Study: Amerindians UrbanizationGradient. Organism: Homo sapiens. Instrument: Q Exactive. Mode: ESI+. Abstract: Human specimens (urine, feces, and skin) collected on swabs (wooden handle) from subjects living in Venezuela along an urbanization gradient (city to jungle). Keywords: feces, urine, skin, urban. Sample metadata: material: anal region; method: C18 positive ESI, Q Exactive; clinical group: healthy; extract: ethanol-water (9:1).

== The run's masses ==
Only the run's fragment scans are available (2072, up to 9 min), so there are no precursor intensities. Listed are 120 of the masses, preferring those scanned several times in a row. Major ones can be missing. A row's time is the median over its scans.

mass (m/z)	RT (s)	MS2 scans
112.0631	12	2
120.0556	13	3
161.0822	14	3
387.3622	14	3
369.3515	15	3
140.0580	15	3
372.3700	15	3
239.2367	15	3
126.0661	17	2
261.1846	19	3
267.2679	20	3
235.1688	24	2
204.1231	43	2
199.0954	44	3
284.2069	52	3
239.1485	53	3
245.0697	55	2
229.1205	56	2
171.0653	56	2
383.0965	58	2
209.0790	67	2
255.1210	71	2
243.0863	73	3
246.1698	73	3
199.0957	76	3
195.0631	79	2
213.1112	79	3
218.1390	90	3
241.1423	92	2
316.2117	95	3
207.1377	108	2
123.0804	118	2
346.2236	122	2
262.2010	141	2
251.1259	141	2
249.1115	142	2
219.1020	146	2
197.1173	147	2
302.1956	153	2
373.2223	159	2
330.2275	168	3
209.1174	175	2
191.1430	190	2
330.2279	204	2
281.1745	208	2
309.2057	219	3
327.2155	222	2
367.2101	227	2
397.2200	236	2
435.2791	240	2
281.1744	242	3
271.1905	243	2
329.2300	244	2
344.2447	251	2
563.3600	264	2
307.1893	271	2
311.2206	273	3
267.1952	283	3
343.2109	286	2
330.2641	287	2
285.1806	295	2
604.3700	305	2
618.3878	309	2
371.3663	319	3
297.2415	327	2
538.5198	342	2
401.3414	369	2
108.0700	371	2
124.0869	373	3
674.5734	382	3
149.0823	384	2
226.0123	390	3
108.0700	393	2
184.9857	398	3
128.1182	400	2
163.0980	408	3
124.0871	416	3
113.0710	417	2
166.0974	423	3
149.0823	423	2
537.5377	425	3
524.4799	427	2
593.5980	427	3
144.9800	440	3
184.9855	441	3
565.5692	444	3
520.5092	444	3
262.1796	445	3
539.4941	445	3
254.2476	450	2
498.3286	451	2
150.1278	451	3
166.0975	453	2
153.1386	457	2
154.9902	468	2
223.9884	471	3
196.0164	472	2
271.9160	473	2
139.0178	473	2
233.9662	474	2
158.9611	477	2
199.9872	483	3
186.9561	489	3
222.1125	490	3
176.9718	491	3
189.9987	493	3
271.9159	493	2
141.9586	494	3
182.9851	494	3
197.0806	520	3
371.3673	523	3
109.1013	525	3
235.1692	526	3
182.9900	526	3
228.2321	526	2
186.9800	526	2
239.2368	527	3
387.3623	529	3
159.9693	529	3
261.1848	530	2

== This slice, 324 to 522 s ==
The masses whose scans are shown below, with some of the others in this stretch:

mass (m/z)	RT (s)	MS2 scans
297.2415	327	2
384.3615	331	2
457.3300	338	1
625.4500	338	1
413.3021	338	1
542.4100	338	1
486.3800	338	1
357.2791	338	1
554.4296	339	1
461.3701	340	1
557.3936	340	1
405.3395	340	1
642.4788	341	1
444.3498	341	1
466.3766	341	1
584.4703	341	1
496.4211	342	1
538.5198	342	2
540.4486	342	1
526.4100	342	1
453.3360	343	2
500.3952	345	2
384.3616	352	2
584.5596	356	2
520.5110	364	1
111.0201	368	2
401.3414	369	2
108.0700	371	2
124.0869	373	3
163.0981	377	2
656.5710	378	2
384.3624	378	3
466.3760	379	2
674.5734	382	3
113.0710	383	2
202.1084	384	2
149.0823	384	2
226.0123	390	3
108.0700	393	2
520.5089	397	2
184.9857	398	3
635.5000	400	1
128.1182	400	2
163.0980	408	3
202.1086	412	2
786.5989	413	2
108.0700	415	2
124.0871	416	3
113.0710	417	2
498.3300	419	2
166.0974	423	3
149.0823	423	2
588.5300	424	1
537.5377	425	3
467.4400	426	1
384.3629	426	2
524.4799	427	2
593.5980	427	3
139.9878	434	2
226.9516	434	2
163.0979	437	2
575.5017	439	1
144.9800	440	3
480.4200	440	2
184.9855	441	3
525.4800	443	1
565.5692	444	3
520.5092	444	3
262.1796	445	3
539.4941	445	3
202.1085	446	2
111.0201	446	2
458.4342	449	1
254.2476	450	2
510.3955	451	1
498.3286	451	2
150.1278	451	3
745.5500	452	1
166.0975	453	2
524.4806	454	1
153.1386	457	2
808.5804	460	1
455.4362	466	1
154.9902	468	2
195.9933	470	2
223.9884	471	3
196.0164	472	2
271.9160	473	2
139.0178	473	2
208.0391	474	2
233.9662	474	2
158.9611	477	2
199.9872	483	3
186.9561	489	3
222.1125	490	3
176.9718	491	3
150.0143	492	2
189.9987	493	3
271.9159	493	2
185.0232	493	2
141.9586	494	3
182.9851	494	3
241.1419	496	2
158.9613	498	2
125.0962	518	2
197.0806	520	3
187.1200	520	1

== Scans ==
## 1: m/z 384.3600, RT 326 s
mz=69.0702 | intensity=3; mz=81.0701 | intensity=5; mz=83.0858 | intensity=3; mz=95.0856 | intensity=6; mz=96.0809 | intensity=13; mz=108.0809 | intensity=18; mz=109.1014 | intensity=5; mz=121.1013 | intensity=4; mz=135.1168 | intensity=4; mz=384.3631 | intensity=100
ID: Ion C27H46N+, likely [M+H]+ of C27H45N; structure open. A better scan would help confirm this.
Annotated peaks:
- 69.0702 C5H9+
- 81.0701 C6H9+
- 83.0858 C6H11+
- 95.0856 C7H11+
- 96.0809 C6H10N+
- 108.0809 C7H10N+
- 109.1014 C8H13+
- 135.1168 C10H15+
- 384.3631 C27H46N+ (precursor)
Ranked candidates for C27H45N [M+H]+:
- CC(C)CCCC(C)C1CCC2C3CCC4=CC(=N)CCC4(C)C3CCC12C (in silico) (10%)
- something else (90%)

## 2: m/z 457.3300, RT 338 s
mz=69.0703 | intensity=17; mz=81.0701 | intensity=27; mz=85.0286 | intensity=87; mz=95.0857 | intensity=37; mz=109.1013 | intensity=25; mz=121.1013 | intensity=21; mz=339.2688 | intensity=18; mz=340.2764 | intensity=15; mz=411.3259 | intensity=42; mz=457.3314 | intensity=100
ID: Ion formula probably C29H45O4+. Another ion of the same compound would help confirm this.
Annotated peaks:
- 69.0703 C5H9+
- 81.0701 C6H9+
- 85.0286 C4H5O2+
- 95.0857 C7H11+
- 109.1013 C8H13+
- 339.2688 C24H35O+
- 340.2764 C24H36O+•
- 411.3259 C28H43O2+ (loss of CH2O2)
- 457.3314 C29H45O4+ (precursor)

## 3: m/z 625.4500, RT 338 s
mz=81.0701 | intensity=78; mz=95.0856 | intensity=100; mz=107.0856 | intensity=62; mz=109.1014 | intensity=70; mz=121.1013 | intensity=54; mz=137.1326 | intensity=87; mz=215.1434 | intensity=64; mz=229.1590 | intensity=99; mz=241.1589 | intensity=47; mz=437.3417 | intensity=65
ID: Ion formula probably C32H65O11+. Another ion of the same compound would help confirm this.
Annotated peaks:
- 81.0701 C6H9+
- 95.0856 C7H11+
- 107.0856 C8H11+
- 109.1014 C8H13+
- 137.1326 C10H17+
- 215.1434 C15H19O+
- 229.1590 C16H21O+
- 241.1589 C17H21O+

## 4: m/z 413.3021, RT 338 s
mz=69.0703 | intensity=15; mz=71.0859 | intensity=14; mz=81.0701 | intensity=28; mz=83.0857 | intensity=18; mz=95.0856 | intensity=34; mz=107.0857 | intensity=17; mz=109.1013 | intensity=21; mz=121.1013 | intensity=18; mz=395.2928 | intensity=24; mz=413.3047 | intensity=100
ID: Precursor loses H2O to 395.2928. Fragments with one fitting formula: 109.1013 C8H13+, 107.0857 C8H11+, 95.0856 C7H11+, 83.0857 C6H11+, 81.0701 C6H9+, 71.0859 C5H11+, 69.0703 C5H9+. Candidate ion formulas, none certain: C25H42NaO3+, score 0.47; C22H41N2O5+, score 0.42. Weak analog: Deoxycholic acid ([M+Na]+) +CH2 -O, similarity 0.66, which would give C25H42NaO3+.

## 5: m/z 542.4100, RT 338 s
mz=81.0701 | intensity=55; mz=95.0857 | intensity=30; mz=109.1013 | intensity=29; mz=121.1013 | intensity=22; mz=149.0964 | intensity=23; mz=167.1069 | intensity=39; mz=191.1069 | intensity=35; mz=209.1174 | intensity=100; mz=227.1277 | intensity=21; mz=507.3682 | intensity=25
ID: Candidate ion formulas, none certain: C27H62NO5P2+, score 0.58. Under C27H62NO5P2+: peaks explained: 191.1069 C12H15O2+, 167.1069 C10H15O2+, 149.0964 C10H13O+, 109.1013 C8H13+, 95.0857 C7H11+, 81.0701 C6H9+.

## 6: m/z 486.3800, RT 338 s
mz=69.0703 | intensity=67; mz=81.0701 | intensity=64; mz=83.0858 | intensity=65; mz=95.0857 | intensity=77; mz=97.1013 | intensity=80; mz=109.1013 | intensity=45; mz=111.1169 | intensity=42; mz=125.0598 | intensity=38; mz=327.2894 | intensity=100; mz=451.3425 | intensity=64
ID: Ion formula probably C27H52NO6+.
Annotated peaks:
- 69.0703 C5H9+
- 81.0701 C6H9+
- 83.0858 C6H11+
- 95.0857 C7H11+
- 97.1013 C7H13+
- 109.1013 C8H13+
- 111.1169 C8H15+
- 125.0598 C7H9O2+
- 327.2894 C20H39O3+
- 451.3425 C27H47O5+ (loss of H2O + NH3)

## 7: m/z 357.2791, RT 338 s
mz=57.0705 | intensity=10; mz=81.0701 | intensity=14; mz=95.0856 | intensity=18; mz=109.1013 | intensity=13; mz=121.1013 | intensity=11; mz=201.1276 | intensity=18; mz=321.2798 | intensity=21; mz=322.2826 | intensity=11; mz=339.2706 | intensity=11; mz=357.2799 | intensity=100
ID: Composition C24H37O2+; not identified further.
Annotated peaks:
- 57.0705 C4H9+
- 81.0701 C6H9+
- 95.0856 C7H11+
- 109.1013 C8H13+
- 201.1276 C14H17O+
- 357.2799 C24H37O2+ (precursor)

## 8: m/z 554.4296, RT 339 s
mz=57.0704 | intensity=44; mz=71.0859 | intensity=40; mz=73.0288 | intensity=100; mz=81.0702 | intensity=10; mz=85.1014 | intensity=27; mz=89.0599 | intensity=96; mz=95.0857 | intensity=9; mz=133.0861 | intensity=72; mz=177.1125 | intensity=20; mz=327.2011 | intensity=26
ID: Ion formula probably C28H60NO9+. A better scan would help confirm this.
Annotated peaks:
- 57.0704 C4H9+
- 71.0859 C5H11+
- 73.0288 C3H5O2+
- 81.0702 C6H9+
- 85.1014 C6H13+
- 89.0599 C4H9O2+
- 95.0857 C7H11+
- 177.1125 C8H17O4+
- 327.2011 C14H31O8+
Ranked candidates for C28H56O9 [M+NH4]+:
- CCCCCCCCCCCCCC(=O)OCCOCCOCCOCCOCCOCCOCCO (16%)
- something else (84%)

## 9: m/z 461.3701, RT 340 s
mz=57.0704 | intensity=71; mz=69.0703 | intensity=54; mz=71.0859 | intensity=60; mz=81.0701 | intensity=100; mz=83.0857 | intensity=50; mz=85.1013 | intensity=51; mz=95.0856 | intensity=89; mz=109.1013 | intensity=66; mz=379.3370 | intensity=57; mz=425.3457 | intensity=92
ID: Fragments with one fitting formula: 109.1013 C8H13+, 95.0856 C7H11+, 85.1013 C6H13+, 83.0857 C6H11+, 81.0701 C6H9+, 71.0859 C5H11+, 69.0703 C5H9+, 57.0704 C4H9+.

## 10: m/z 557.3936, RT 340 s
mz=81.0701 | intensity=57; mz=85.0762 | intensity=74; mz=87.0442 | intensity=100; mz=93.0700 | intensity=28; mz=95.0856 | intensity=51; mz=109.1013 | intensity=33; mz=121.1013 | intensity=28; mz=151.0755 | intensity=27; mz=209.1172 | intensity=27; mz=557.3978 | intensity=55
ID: Fragments with one fitting formula: 109.1013 C8H13+, 95.0856 C7H11+, 93.0700 C7H9+, 87.0442 C4H7O2+, 85.0762 C4H9N2+, 81.0701 C6H9+. Candidate ion formulas, none certain: C33H53N2O5+, score 0.31.

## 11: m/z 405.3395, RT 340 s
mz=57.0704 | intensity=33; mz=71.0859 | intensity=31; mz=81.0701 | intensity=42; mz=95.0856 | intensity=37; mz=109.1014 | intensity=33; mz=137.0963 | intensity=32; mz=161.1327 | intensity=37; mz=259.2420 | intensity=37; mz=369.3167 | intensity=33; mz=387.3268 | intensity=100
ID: Fragments with one fitting formula: 161.1327 C12H17+, 137.0963 C9H13O+, 109.1014 C8H13+, 95.0856 C7H11+, 81.0701 C6H9+, 71.0859 C5H11+, 57.0704 C4H9+.

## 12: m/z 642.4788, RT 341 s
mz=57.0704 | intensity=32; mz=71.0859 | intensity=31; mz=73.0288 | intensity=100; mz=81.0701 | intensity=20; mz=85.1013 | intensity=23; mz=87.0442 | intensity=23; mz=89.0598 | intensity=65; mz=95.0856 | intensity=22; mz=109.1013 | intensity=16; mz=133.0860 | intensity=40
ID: Ion C32H68NO11+, likely [M+NH4]+ of C32H64O11; structure open. A better scan would help confirm this.
Annotated peaks:
- 57.0704 C4H9+
- 71.0859 C5H11+
- 73.0288 C3H5O2+
- 81.0701 C6H9+
- 85.1013 C6H13+
- 87.0442 C4H7O2+
- 89.0598 C4H9O2+
- 95.0856 C7H11+
- 109.1013 C8H13+
Ranked candidates for C32H64O11 [M+NH4]+:
- CCCCCCCCCCCCCOCCOCCOCCOCCOCCOCCOCCOCCOCCOC=O (in silico) (13%)
- CCCCCCCCCCCCCOCCOCCOCCOCCOCCOCCOCCOCCOCCC(=O)O (5%)
- something else (82%)

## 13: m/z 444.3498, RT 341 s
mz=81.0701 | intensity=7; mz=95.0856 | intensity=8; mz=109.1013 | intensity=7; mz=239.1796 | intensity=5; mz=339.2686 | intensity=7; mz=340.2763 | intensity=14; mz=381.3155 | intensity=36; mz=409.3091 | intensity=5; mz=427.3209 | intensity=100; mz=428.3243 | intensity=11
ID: Fragments with one fitting formula: 109.1013 C8H13+, 95.0856 C7H11+, 81.0701 C6H9+.

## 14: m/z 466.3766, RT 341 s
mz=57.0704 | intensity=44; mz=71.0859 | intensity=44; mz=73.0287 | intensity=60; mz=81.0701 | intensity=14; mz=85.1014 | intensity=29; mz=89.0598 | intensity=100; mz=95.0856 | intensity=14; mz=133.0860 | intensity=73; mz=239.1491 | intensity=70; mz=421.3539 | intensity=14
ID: Ion formula probably C24H52NO7+. A better scan would help confirm this.
Annotated peaks:
- 57.0704 C4H9+
- 71.0859 C5H11+
- 73.0287 C3H5O2+
- 81.0701 C6H9+
- 85.1014 C6H13+
- 95.0856 C7H11+
- 239.1491 C10H23O6+
- 421.3539 C23H49O6+ (loss of CH3NO)
Ranked candidates for C24H48O7 [M+NH4]+:
- CCCCCCCCCCCCCC(=O)OCCOCCOCCOCCOCCO (4%)
- CCCCCCCCCCCCCOCCOCCOCCOCCOCCOC=O (in silico) (4%)
- CCCCCCCCCCCCOCCOCCOCCOCCOCCOC(C)=O (3%)
- something else (89%)

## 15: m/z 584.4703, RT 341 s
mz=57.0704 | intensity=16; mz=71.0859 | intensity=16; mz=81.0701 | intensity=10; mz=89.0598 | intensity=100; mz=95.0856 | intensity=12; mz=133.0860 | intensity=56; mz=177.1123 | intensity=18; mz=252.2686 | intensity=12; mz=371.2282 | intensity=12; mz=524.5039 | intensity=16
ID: Tentatively CCCCCCCCCCCCCCOCCOCCOCCOCCOCCOCCOCCOCCO or a related isomer (C30H62O9, [M+NH4]+). Likely class: Organooxygen compounds. A better scan would help confirm this.
Annotated peaks:
- 57.0704 C4H9+
- 71.0859 C5H11+
- 81.0701 C6H9+
- 89.0598 C4H9O2+
- 95.0856 C7H11+
- 177.1123 C8H17O4+
- 252.2686 C17H34N+
- 371.2282 C16H35O9+

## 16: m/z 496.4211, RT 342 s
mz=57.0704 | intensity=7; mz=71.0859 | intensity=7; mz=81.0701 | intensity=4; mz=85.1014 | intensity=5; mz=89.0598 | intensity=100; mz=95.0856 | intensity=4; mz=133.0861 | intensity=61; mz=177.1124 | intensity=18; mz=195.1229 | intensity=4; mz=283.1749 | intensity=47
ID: Ion C26H58NO7+, likely [M+NH4]+ of C26H54O7; structure open.
Annotated peaks:
- 57.0704 C4H9+
- 71.0859 C5H11+
- 85.1014 C6H13+
- 195.1229 C8H19O5+
- 283.1749 C12H27O7+

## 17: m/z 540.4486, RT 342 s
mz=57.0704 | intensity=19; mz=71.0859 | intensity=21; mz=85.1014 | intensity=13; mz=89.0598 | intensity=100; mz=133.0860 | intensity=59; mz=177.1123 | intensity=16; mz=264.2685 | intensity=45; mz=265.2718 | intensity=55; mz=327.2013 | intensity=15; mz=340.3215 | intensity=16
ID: Ion formula probably C28H62NO8+. Likely class: Organooxygen compounds. A better scan would help confirm this.
Annotated peaks:
- 57.0704 C4H9+
- 71.0859 C5H11+
- 85.1014 C6H13+
- 264.2685 C18H34N+
- 327.2013 C14H31O8+

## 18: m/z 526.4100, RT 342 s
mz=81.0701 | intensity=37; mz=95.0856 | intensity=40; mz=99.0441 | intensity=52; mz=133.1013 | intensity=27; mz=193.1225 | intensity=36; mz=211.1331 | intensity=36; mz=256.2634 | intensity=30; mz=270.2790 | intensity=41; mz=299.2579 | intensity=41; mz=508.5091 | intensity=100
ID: Composition C30H56NO6+; not identified further. A better scan would help confirm this.
Annotated peaks:
- 81.0701 C6H9+
- 95.0856 C7H11+
- 99.0441 C5H7O2+
- 193.1225 C12H17O2+
- 211.1331 C12H19O3+
- 256.2634 C16H34NO+
- 270.2790 C17H36NO+
- 299.2579 C18H35O3+

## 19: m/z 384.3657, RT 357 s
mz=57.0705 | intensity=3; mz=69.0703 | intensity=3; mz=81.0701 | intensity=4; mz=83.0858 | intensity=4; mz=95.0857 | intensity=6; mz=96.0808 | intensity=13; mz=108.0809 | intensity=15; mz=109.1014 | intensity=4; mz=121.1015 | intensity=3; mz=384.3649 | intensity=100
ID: Fragments with one fitting formula: 109.1014 C8H13+, 108.0809 C7H10N+, 96.0808 C6H10N+, 95.0857 C7H11+, 83.0858 C6H11+, 81.0701 C6H9+, 69.0703 C5H9+, 57.0705 C4H9+. Candidate ion formulas, none certain: C24H50NS+, score 0.08.

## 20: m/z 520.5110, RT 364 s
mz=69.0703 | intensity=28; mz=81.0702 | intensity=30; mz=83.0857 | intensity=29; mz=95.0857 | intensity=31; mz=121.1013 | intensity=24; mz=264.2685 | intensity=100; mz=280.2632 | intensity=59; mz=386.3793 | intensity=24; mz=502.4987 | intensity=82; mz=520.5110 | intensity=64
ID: Lipid: Cer 18:1;O2/16:0 (C34H67NO3, [M+H-H2O]+).
Annotated peaks:
- 69.0703 C5H9+
- 81.0702 C6H9+
- 83.0857 C6H11+
- 95.0857 C7H11+
- 264.2685 C18H34N+
- 280.2632 C18H34NO+
- 502.4987 C34H64NO+ (loss of H2O)
- 520.5110 C34H66NO2+ (precursor)

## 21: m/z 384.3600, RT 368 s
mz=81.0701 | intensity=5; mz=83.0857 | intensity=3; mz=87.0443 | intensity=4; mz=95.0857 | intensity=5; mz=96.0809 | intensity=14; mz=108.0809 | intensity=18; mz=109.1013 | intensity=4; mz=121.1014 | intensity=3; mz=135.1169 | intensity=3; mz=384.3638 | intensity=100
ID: Ion formula probably C27H46N+. A better scan would help confirm this.
Annotated peaks:
- 81.0701 C6H9+
- 83.0857 C6H11+
- 95.0857 C7H11+
- 96.0809 C6H10N+
- 108.0809 C7H10N+
- 109.1013 C8H13+
- 135.1169 C10H15+
- 384.3638 C27H46N+ (precursor)

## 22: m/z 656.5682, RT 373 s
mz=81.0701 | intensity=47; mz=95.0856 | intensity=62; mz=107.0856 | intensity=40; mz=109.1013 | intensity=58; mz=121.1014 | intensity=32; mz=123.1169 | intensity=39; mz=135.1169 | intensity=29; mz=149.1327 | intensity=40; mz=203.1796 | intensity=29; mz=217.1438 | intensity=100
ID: Fragments with one fitting formula: 149.1327 C11H17+, 135.1169 C10H15+, 123.1169 C9H15+, 109.1013 C8H13+, 107.0856 C8H11+, 95.0856 C7H11+, 81.0701 C6H9+.

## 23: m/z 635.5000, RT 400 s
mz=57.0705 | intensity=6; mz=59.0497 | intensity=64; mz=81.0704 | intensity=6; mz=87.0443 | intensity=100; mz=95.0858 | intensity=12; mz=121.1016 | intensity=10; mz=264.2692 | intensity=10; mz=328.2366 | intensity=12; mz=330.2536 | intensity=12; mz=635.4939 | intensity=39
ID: Fragments with one fitting formula: 95.0858 C7H11+, 87.0443 C4H7O2+, 81.0704 C6H9+, 59.0497 C3H7O+, 57.0705 C4H9+. Candidate ion formulas, none certain: C37H67N2O6+, score 0.47.

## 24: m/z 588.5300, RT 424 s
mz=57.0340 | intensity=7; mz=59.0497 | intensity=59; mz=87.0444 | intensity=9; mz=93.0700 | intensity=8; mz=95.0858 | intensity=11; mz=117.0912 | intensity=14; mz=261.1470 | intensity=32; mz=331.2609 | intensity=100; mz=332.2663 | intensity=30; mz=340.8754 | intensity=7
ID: A weak lead: Cer 36:1;O2, C36H71NO3, [M+Na]+. Another ion of the same compound would help confirm this.
Annotated peaks:
- 57.0340 C3H5O+
- 59.0497 C3H7O+
- 87.0444 C4H7O2+
- 93.0700 C7H9+
- 95.0858 C7H11+
- 117.0912 C6H13O2+
- 331.2609 C20H36NaO2+

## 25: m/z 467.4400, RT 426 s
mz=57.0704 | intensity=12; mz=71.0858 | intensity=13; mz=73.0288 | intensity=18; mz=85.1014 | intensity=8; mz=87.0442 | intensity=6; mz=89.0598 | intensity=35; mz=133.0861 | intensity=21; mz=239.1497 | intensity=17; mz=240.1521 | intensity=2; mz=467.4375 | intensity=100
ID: Fragments with one fitting formula: 89.0598 C4H9O2+, 87.0442 C4H7O2+, 85.1014 C6H13+, 73.0288 C3H5O2+, 71.0858 C5H11+, 57.0704 C4H9+. Possible markers: 89.0598 (polyethylene glycol unit).

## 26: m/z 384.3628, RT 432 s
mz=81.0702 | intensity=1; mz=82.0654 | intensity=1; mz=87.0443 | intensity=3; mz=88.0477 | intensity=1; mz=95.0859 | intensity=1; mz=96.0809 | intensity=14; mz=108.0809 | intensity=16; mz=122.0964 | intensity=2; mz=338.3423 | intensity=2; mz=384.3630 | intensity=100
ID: Ion C27H46N+, likely [M+H]+ of C27H45N; structure open. Likely class: Steroids and steroid derivatives.
Annotated peaks:
- 81.0702 C6H9+
- 82.0654 C5H8N+
- 95.0859 C7H11+
- 96.0809 C6H10N+
- 108.0809 C7H10N+
- 122.0964 C8H12N+
- 384.3630 C27H46N+ (precursor)
Ranked candidates for C27H45N [M+H]+:
- CC(C)CCCC(C)C1CCC2C3CCC4=CC(=N)CCC4(C)C3CCC12C (in silico) (17%)
- something else (83%)

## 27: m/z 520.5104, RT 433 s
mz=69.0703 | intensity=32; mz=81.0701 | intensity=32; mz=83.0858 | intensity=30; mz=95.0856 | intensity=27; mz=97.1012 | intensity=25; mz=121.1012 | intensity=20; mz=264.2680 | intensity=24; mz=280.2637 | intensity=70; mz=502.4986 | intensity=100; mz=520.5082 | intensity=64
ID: Ion C34H66NO2+, likely [M+H-H2O]+ of C34H67NO3; structure open.
Annotated peaks:
- 69.0703 C5H9+
- 81.0701 C6H9+
- 83.0858 C6H11+
- 95.0856 C7H11+
- 97.1012 C7H13+
- 264.2680 C18H34N+
- 280.2637 C18H34NO+
- 502.4986 C34H64NO+ (loss of H2O)
- 520.5082 C34H66NO2+ (precursor)

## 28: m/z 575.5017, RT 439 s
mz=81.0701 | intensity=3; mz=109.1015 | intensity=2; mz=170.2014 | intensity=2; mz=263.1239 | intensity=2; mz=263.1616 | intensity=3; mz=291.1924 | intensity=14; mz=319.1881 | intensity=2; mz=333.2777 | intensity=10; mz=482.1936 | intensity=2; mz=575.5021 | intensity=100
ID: Fragments with one fitting formula: 109.1015 C8H13+, 81.0701 C6H9+.

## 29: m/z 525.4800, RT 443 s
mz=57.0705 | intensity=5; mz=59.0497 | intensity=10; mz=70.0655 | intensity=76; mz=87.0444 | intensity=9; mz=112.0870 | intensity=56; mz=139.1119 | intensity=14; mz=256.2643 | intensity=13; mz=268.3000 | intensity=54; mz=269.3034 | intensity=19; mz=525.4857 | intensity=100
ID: Fragments with one fitting formula: 139.1119 C9H15O+, 112.0870 C5H10N3+, 87.0444 C4H7O2+, 70.0655 C4H8N+, 59.0497 C3H7O+, 57.0705 C4H9+. Possible markers: 70.0655 (proline immonium).

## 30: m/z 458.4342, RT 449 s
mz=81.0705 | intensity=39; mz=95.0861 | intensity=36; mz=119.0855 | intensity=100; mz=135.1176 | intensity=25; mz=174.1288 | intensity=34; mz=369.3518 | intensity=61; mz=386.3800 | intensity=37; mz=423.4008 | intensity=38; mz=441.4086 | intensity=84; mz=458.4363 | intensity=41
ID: Ion formula probably C31H56NO+.
Annotated peaks:
- 81.0705 C6H9+
- 95.0861 C7H11+
- 119.0855 C9H11+
- 135.1176 C10H15+
- 174.1288 C12H16N+
- 369.3518 C27H45+ (loss of C4H11NO)
- 386.3800 C27H48N+ (loss of C4H8O)
- 423.4008 C31H51+ (loss of H2O + NH3)
- 441.4086 C31H53O+ (loss of NH3)
- 458.4363 C31H56NO+ (precursor)

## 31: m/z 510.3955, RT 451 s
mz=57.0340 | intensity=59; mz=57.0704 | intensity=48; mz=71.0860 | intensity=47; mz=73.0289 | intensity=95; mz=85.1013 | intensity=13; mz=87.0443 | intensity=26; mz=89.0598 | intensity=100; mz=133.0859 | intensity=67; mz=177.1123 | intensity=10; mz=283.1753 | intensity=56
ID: Fragments with one fitting formula: 89.0598 C4H9O2+, 87.0443 C4H7O2+, 85.1013 C6H13+, 73.0289 C3H5O2+, 71.0860 C5H11+, 57.0704 C4H9+, 57.0340 C3H5O+. Possible markers: 89.0598 (polyethylene glycol unit).

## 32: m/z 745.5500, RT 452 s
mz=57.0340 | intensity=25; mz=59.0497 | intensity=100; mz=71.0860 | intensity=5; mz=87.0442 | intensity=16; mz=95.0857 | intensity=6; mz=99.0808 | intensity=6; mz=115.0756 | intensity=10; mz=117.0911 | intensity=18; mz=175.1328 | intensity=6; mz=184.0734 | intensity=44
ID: Fragments with one fitting formula: 115.0756 C6H11O2+, 99.0808 C6H11O+, 95.0857 C7H11+, 87.0442 C4H7O2+, 59.0497 C3H7O+, 57.0340 C3H5O+. Candidate ion formulas, none certain: C40H78N2O8P+, score 0.30.

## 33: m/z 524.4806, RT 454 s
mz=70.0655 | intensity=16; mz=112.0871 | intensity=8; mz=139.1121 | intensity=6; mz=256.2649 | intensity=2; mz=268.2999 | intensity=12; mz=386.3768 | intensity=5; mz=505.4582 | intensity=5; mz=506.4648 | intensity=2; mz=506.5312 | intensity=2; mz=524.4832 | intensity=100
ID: Fragments with one fitting formula: 139.1121 C9H15O+, 70.0655 C4H8N+. Possible markers: 70.0655 (proline immonium).

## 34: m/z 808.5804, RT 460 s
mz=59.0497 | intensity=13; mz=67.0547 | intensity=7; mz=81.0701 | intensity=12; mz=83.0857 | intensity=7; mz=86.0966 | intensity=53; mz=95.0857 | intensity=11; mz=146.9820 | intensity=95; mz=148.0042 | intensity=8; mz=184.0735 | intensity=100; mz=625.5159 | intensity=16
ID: Ion formula probably C44H84NNaO8P+.
Annotated peaks:
- 59.0497 C3H7O+
- 67.0547 C5H7+
- 81.0701 C6H9+
- 83.0857 C6H11+
- 86.0966 C5H12N+
- 95.0857 C7H11+
- 146.9820 C2H5NaO4P+

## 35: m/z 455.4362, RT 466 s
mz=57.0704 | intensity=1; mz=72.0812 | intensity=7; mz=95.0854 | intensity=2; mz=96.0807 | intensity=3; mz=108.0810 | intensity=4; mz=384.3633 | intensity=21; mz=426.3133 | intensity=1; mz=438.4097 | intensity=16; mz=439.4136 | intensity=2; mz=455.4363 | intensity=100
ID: Ion C31H55N2+, likely [M+H]+ of C31H54N2; structure open. Likely class: Steroids and steroid derivatives.
Annotated peaks:
- 57.0704 C4H9+
- 72.0812 C4H10N+
- 95.0854 C7H11+
- 96.0807 C6H10N+
- 108.0810 C7H10N+
- 384.3633 C27H46N+ (loss of C4H9N)
- 438.4097 C31H52N+ (loss of NH3)
- 455.4363 C31H55N2+ (precursor)
Ranked candidates for C31H54N2 [M+H]+:
- CC(C)CCCC(C)C1CCC2C3CCC4=CC(=NCCCCN)CCC4(C)C3CCC12C (in silico) (16%)
- something else (84%)

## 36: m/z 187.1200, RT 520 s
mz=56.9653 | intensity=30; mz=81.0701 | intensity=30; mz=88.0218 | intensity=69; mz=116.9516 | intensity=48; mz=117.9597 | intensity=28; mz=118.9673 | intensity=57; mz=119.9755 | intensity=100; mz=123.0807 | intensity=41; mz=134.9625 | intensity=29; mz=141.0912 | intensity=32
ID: Fragments with one fitting formula: 141.0912 C8H13O2+, 81.0701 C6H9+.

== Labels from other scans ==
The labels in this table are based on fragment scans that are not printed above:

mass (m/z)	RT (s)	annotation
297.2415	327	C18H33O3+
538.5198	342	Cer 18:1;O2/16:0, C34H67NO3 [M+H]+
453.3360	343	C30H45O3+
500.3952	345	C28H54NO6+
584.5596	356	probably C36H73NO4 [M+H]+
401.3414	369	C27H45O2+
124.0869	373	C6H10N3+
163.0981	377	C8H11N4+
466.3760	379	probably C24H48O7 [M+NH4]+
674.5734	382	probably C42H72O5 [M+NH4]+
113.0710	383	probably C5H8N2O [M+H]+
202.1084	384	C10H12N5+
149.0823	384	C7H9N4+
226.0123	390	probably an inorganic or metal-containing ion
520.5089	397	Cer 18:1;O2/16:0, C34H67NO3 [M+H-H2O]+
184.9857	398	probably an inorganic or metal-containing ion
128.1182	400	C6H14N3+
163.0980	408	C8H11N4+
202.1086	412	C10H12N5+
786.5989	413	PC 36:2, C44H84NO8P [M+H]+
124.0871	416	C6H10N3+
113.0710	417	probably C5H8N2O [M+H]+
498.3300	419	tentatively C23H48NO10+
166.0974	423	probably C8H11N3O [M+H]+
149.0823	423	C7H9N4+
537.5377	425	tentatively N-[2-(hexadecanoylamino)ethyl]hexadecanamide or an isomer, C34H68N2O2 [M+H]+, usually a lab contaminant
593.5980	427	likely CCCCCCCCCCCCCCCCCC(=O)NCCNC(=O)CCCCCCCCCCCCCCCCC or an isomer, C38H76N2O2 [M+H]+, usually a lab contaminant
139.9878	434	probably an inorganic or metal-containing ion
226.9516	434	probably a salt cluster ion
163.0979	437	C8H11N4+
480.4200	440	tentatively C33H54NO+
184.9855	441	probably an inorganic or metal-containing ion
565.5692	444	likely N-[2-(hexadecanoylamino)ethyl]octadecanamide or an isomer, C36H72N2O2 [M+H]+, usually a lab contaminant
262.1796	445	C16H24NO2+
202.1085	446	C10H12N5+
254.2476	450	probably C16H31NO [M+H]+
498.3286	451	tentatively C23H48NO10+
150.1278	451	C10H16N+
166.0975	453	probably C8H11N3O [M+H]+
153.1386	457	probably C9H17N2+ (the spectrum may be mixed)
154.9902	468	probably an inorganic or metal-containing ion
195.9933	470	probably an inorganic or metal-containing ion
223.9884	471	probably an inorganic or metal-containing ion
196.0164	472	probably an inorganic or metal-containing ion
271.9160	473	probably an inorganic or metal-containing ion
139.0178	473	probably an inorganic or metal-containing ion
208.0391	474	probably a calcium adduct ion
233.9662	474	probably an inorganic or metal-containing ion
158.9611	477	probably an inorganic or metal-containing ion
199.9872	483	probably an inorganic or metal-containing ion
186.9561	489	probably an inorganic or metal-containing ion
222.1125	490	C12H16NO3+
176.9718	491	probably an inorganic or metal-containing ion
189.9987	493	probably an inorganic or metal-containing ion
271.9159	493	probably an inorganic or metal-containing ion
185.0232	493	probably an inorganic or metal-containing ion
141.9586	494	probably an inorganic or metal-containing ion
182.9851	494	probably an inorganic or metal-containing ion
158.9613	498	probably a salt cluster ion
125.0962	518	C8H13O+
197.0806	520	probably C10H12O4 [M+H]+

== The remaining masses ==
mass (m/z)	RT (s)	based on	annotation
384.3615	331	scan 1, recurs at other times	probably C27H45N [M+H]+ (perhaps background, or a peak's tail)
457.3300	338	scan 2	tentatively C29H45O4+
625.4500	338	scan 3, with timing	probably [M+H]+ of the molecule that gives 642.4788 (C32H64O11)
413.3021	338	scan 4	not assigned
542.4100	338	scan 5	not assigned
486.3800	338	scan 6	tentatively C27H52NO6+
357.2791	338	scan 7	C24H37O2+
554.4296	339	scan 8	tentatively C28H60NO9+
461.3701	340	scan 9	not assigned
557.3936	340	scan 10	not assigned
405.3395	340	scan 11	not assigned
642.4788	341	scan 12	probably C32H64O11 [M+NH4]+
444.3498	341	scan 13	not assigned
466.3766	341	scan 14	tentatively C24H52NO7+
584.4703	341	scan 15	tentatively CCCCCCCCCCCCCCOCCOCCOCCOCCOCCOCCOCCOCCO or an isomer, C30H62O9 [M+NH4]+, usually a lab contaminant
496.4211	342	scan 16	probably C26H54O7 [M+NH4]+
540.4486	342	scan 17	tentatively C28H62NO8+
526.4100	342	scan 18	probably C30H56NO6+
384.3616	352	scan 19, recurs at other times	not assigned (perhaps background, or a peak's tail)
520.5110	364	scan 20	Cer 18:1;O2/16:0, C34H67NO3 [M+H-H2O]+
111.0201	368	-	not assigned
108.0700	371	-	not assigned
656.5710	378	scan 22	not assigned
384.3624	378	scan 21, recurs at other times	tentatively C27H46N+ (perhaps background, or a peak's tail)
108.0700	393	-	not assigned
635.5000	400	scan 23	not assigned
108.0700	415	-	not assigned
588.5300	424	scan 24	tentatively Cer 36:1;O2, C36H71NO3 [M+Na]+
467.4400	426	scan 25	not assigned
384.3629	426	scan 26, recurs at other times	probably C27H45N [M+H]+ (perhaps background, or a peak's tail)
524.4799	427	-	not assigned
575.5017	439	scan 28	not assigned
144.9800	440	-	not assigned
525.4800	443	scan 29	not assigned
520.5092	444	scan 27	probably C34H67NO3 [M+H-H2O]+
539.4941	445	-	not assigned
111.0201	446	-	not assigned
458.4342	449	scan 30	tentatively C31H56NO+
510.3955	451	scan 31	not assigned
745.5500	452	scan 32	not assigned
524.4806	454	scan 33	not assigned
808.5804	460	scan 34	tentatively C44H84NNaO8P+
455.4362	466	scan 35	probably C31H54N2 [M+H]+
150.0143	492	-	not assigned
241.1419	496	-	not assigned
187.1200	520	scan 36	not assigned

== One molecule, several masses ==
- At 341 s, 2 masses probably come from one molecule, C32H64O11: 642.4788 [M+NH4]+ and 625.4500 [M+H]+.